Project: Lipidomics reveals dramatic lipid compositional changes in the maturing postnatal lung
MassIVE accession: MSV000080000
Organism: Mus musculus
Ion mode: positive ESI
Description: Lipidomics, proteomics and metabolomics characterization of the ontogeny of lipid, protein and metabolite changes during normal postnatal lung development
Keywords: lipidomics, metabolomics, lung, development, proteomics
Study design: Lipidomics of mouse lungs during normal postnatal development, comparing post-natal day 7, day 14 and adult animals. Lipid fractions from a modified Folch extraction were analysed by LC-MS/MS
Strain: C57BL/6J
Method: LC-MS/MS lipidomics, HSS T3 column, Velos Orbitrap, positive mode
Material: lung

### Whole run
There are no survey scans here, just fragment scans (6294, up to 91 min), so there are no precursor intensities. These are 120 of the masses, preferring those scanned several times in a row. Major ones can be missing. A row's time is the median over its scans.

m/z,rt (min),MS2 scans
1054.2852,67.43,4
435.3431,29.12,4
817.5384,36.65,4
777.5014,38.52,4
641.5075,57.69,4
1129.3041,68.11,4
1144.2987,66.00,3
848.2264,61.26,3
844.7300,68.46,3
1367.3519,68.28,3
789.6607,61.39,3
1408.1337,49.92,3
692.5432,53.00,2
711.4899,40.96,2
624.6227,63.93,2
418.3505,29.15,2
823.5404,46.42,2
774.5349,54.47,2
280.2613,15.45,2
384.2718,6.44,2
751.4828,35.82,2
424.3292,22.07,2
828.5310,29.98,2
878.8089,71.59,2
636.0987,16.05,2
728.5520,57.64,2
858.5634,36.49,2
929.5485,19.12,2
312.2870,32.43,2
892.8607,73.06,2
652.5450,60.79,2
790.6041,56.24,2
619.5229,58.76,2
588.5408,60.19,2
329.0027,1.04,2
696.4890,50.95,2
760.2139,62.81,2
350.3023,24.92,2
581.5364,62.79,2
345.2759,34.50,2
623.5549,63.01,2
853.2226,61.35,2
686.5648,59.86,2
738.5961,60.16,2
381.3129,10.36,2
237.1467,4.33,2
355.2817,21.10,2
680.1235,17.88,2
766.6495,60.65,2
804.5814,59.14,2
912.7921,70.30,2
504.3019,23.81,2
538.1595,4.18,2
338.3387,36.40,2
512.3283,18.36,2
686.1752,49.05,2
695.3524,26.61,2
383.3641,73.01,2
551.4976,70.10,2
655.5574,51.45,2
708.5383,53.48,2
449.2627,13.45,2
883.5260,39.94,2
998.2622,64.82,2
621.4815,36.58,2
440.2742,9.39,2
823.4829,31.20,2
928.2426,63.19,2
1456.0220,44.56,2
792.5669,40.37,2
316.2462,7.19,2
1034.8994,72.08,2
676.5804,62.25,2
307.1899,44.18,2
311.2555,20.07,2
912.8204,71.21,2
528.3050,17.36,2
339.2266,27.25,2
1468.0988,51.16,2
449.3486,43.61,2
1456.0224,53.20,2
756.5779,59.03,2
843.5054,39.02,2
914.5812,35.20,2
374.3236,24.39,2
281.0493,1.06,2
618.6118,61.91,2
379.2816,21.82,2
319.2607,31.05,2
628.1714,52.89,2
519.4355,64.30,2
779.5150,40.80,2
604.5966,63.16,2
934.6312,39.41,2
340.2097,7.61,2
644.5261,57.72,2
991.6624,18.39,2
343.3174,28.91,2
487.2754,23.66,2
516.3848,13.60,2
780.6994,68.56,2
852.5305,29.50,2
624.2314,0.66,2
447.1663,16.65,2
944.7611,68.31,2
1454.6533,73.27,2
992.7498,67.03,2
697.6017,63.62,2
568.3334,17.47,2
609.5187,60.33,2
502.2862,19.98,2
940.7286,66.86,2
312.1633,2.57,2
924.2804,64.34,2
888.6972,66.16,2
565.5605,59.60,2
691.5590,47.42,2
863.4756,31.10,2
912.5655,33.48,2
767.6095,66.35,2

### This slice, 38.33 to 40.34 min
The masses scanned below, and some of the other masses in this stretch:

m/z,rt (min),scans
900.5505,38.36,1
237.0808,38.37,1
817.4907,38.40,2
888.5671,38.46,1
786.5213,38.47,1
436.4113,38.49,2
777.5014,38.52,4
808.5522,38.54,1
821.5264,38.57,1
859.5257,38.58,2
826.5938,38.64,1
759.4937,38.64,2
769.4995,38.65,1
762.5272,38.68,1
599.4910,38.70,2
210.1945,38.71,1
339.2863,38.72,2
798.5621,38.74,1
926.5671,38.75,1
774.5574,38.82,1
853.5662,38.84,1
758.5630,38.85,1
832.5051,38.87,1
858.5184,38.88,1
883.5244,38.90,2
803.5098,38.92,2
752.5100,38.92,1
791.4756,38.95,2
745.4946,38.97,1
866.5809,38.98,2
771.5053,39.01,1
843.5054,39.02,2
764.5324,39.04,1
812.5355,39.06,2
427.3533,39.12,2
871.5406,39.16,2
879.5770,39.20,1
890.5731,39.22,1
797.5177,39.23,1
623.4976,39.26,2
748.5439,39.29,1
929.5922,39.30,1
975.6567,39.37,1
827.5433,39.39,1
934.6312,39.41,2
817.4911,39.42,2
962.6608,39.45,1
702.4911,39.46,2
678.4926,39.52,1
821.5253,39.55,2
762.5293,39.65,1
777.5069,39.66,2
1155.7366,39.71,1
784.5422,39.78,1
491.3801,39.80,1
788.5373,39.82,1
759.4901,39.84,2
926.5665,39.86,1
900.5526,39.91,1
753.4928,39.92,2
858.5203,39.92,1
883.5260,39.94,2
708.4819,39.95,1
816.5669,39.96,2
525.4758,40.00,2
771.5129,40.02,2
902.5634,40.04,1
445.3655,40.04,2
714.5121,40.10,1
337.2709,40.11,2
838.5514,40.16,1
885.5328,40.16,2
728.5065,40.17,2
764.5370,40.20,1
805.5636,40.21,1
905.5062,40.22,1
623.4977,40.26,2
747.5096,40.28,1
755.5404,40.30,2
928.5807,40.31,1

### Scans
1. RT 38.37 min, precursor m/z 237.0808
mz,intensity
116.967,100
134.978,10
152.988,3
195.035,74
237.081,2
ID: Likely inorganic or metal-containing ion.

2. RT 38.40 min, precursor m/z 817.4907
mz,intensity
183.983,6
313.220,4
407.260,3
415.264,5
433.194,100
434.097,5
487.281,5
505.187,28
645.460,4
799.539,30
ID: Best ion formula, uncertain: C44H75NaO10P+.

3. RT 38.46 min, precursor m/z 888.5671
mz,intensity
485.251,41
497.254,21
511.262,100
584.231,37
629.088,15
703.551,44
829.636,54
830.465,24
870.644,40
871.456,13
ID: Fragments: 511.262 C23H44O10P+, 485.251 C28H37O7+. Tentatively the lipid PS 44:8 (C50H82NO10P, [M+H]+).

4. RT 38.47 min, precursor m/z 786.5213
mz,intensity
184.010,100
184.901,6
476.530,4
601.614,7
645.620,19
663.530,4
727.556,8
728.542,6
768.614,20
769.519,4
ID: Best ion formula, uncertain: C42H77NO10P+. Another ion of the same compound would help confirm this.

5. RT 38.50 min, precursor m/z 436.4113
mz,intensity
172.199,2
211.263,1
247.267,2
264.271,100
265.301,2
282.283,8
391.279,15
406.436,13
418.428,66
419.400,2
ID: Best ion formula, uncertain: C28H54NO2+. Much of the strong signal is not assigned to this ion.

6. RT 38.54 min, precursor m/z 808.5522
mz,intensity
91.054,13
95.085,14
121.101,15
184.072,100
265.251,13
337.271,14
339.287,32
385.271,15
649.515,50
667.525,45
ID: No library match. No confident formula. Small ions: 121.101 C9H13+, 95.085 C7H11+, 91.054 C7H7+.

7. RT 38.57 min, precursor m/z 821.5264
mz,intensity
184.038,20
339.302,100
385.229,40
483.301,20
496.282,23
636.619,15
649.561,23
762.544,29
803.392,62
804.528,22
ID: Best ion formula, uncertain: C46H78O10P+. This scan alone may not settle the call.

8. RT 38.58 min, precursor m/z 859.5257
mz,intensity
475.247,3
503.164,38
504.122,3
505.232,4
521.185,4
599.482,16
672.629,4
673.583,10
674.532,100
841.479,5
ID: The ion is C45H80O13P+. This scan alone may not settle the call.

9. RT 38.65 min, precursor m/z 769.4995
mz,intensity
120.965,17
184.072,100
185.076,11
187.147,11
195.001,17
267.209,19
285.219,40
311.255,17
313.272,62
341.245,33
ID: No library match. No confident formula.

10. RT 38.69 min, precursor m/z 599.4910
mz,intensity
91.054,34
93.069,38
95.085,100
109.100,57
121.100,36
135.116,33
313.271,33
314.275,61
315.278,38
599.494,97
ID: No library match. No confident formula. Small ions: 121.100 C9H13+, 109.100 C8H13+, 95.085 C7H11+, 93.069 C7H9+, 91.054 C7H7+.

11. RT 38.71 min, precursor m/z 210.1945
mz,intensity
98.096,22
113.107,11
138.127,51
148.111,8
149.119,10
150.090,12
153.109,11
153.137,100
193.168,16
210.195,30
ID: C12H24N3+; most likely C12H23N3 as [M+H]+. No structure assigned.

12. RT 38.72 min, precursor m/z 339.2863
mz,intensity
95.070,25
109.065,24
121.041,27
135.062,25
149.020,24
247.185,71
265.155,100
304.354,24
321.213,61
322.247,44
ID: The ion is C21H39O3+. This scan alone may not settle the call. Much of the strong signal is not assigned to this ion.

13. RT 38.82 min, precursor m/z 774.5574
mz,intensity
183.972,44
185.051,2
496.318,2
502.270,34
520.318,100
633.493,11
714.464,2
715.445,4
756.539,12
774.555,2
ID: Best ion formula, uncertain: C42H81NO9P+.

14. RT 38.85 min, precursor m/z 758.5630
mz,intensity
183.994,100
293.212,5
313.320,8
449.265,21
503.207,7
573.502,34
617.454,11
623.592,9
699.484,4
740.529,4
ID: Best ion formula, uncertain: C42H81NO8P+. This scan alone may not settle the call.

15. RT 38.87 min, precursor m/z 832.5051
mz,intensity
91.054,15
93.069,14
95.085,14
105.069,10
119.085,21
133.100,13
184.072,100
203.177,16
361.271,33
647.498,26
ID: Tentatively the lipid PS 40:8 (C46H74NO10P, [M+H]+).

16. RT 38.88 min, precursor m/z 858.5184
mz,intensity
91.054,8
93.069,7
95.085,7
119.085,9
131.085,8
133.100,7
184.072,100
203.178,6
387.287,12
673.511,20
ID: C48H77NO10P+; most likely C48H76NO10P as [M+H]+. No structure assigned.

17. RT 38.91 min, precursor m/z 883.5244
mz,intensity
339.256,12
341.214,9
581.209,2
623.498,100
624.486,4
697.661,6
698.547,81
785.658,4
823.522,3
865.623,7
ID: Likely the lipid PI 38:6 (C47H79O13P, [M+H]+).

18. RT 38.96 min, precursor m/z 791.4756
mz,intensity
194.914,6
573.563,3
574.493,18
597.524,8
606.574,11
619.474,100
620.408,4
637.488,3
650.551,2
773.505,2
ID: The ion is C42H73NaO10P+. This scan alone may not settle the call.

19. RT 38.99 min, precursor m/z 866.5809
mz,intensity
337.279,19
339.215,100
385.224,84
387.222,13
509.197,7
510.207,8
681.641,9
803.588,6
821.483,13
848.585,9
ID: Best ion formula, uncertain: C48H85NO10P+. This scan alone may not settle the call.

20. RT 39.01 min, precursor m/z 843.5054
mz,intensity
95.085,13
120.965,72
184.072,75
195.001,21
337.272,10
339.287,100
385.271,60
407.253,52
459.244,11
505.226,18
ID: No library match. No confident formula. Small ions: 95.085 C7H11+.

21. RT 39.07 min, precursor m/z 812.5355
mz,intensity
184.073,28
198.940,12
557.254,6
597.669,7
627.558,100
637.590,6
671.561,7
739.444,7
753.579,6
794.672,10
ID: Best ion formula, uncertain: C44H79NO10P+. Class: Glycerophospholipids.

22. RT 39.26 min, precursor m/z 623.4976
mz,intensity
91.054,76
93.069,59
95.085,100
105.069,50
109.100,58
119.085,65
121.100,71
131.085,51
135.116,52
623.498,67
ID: C41H67O4+; most likely C41H68O5 as [M+H-H2O]+. No structure assigned. Class: Glycerolipids.

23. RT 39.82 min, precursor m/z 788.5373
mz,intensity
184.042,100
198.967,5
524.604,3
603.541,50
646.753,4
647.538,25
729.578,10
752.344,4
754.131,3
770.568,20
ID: Best ion formula, uncertain: C42H79NO10P+. Class: Glycerophospholipids.

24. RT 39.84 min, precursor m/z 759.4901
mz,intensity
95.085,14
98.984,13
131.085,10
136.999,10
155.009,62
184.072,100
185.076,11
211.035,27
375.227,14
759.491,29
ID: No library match. No confident formula. Small ions: 131.085 C10H11+, 95.085 C7H11+.

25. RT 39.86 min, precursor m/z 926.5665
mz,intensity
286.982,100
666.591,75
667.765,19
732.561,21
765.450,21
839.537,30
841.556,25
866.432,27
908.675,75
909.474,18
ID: Best ion formula, uncertain: C49H85NO13P+.

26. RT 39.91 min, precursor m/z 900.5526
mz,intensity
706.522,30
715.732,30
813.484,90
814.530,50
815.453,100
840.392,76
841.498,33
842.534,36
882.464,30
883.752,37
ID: The ion is C47H83NO13P+. Another ion of the same compound would help confirm this.

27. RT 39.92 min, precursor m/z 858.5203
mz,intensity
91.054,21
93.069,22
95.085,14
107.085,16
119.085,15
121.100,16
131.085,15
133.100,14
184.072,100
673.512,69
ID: Fragment formulas: 93.069 C7H9+, 91.054 C7H7+. Fragments are those of a phosphatidylserine. Mass fits PS 42:9, C48H76NO10P, as [M+H]+.

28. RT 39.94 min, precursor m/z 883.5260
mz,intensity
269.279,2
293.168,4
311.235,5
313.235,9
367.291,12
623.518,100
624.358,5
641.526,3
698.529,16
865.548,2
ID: Likely the lipid PI 38:6 (C47H79O13P, [M+H]+). This scan alone may not settle the call.

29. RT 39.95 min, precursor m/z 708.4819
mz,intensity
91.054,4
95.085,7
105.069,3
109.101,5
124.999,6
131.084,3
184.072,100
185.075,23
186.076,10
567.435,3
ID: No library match. No confident formula. Small ions: 109.101 C8H13+, 95.085 C7H11+.

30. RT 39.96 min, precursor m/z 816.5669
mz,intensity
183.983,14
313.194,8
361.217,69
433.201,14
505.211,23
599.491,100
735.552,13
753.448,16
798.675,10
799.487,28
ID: The ion is C44H83NO10P+. This scan alone may not settle the call.

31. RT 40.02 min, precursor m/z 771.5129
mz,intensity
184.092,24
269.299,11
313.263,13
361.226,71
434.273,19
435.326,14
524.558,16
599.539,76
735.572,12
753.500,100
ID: C42H76O10P+; most likely C42H75O10P as [M+H]+. No structure assigned. This scan alone may not settle the call.

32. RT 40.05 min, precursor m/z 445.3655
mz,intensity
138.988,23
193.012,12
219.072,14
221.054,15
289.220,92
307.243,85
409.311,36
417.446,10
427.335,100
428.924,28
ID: Best ion formula, uncertain: C29H49O3+. This scan alone may not settle the call. Much of the strong signal is not assigned to this ion.

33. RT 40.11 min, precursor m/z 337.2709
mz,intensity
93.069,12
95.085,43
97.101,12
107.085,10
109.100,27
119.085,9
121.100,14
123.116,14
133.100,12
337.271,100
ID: Assigned product ions: 123.116 C9H15+, 109.100 C8H13+, 95.085 C7H11+. Likely the lipid MG 18:2 (C21H38O4, [M+H-H2O]+).

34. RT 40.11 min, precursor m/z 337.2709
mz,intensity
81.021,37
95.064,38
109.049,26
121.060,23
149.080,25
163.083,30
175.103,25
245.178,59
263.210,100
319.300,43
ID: The ion is C21H37O3+. This scan alone may not settle the call. Much of the strong signal is not assigned to this ion.

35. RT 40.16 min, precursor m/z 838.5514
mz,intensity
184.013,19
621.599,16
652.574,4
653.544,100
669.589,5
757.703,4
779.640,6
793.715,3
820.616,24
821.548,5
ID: Level 3: PS 40:5 | C46H80NO10P | [M+H]+.

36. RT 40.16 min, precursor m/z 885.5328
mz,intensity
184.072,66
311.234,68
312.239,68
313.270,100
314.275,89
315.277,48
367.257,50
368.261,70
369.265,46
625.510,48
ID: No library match. No confident formula.

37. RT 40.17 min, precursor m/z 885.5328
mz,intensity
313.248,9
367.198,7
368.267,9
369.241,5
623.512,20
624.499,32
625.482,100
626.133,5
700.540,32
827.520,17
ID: Tentatively the lipid PI 38:6 (C47H79O13P, [M+H]+). The selected precursor is its M+2 isotope peak.

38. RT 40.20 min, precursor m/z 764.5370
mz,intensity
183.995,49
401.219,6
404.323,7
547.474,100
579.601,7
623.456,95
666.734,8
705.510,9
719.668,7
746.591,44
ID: Best ion formula, uncertain: C40H79NO10P+.

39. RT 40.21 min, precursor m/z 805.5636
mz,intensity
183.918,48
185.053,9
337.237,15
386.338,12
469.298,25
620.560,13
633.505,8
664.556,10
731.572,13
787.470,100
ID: Best ion formula, uncertain: C42H82N2O10P+. Another ion of the same compound would help confirm this. Much of the strong signal is not assigned to this ion.

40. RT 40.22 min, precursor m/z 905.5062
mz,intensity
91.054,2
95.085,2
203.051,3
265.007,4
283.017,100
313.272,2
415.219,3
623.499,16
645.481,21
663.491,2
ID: Fragments: 283.017 C6H13NaO9P+, 265.007 C6H11NaO8P+. Lipid PI 38:6 (C47H79O13P, [M+Na]+); chains and positions are not fixed.

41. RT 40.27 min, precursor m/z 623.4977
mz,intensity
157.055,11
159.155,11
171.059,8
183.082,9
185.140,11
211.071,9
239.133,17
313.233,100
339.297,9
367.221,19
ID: The ion is C41H67O4+. This scan alone may not settle the call. Much of the strong signal is not assigned to this ion.

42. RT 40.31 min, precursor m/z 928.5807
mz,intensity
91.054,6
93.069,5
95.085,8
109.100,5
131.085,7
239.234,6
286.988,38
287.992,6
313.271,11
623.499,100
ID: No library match. No confident formula. Small ions: 131.085 C10H11+, 95.085 C7H11+, 91.054 C7H7+.

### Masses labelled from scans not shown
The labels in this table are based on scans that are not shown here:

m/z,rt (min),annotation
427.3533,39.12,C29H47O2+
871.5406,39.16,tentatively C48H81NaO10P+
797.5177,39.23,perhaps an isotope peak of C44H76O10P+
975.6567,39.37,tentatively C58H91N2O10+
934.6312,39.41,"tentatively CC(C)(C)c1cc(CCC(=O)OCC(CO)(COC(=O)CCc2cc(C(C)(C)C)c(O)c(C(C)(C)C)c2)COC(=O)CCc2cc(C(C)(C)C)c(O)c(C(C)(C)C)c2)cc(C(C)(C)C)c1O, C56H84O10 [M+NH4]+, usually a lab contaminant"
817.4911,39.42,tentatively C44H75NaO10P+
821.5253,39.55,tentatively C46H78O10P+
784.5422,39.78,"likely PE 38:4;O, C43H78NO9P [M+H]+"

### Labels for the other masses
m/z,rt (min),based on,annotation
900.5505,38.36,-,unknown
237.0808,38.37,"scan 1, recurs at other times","probably an inorganic or metal-containing ion (perhaps background, or a peak's tail)"
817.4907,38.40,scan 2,tentatively C44H75NaO10P+
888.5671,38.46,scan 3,"tentatively PS 44:8, C50H82NO10P [M+H]+"
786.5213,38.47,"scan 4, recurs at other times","tentatively C42H77NO10P+ (perhaps background, or a peak's tail)"
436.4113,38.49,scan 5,tentatively C28H54NO2+ (the spectrum may be mixed)
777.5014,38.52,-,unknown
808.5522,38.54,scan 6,unknown
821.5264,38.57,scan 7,tentatively C46H78O10P+
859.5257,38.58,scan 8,probably C45H80O13P+
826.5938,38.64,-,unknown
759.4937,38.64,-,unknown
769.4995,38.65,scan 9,unknown
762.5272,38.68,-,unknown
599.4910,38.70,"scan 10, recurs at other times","unknown (perhaps background, or a peak's tail)"
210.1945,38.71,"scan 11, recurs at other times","probably C12H23N3 [M+H]+ (perhaps background, or a peak's tail)"
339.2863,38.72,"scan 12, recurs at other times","probably C21H39O3+ (the spectrum may be mixed) (perhaps background, or a peak's tail)"
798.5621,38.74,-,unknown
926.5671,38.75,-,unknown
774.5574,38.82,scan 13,tentatively C42H81NO9P+
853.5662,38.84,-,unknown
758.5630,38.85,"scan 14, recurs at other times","tentatively C42H81NO8P+ (perhaps background, or a peak's tail)"
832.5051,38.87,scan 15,"tentatively PS 40:8, C46H74NO10P [M+H]+"
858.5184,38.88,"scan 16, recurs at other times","probably C48H76NO10P [M+H]+ (perhaps background, or a peak's tail)"
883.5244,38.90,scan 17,"likely PI 38:6, C47H79O13P [M+H]+"
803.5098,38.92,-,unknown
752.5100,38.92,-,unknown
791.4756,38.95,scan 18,probably C42H73NaO10P+
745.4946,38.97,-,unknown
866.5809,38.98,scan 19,tentatively C48H85NO10P+
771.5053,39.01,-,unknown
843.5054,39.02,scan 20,unknown
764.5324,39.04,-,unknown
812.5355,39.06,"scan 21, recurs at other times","tentatively C44H79NO10P+ (perhaps background, or a peak's tail)"
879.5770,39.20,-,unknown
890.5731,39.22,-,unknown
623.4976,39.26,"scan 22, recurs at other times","probably C41H68O5 [M+H-H2O]+ (perhaps background, or a peak's tail)"
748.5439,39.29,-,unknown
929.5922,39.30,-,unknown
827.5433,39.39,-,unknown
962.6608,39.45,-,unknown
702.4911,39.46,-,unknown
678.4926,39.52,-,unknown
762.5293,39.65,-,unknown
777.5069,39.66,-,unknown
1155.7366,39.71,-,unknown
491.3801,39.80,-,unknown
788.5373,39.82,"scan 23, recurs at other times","tentatively C42H79NO10P+ (perhaps background, or a peak's tail)"
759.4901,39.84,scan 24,unknown
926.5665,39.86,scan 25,tentatively C49H85NO13P+
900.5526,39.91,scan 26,probably C47H83NO13P+
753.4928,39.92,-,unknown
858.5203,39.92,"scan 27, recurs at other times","PS 42:9, C48H76NO10P [M+H]+ (perhaps background, or a peak's tail)"
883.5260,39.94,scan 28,"likely PI 38:6, C47H79O13P [M+H]+"
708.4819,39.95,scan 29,unknown
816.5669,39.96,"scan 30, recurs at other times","probably C44H83NO10P+ (perhaps background, or a peak's tail)"
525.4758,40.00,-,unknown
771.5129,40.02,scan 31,probably C42H75O10P [M+H]+
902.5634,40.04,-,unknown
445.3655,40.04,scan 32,tentatively C29H49O3+ (the spectrum may be mixed)
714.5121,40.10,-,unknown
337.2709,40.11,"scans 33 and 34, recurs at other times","likely MG 18:2, C21H38O4 [M+H-H2O]+ (perhaps background, or a peak's tail)"
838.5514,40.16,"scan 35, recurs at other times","PS 40:5, C46H80NO10P [M+H]+ (perhaps background, or a peak's tail)"
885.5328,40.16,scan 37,perhaps an isotope peak of C47H80O13P+
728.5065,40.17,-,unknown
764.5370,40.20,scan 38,tentatively C40H79NO10P+
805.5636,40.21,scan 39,tentatively C42H82N2O10P+ (the spectrum may be mixed)
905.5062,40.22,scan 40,"PI 38:6, C47H79O13P [M+Na]+"
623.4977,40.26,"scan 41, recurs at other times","probably C41H67O4+ (the spectrum may be mixed) (perhaps background, or a peak's tail)"
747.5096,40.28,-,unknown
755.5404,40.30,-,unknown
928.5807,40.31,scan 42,unknown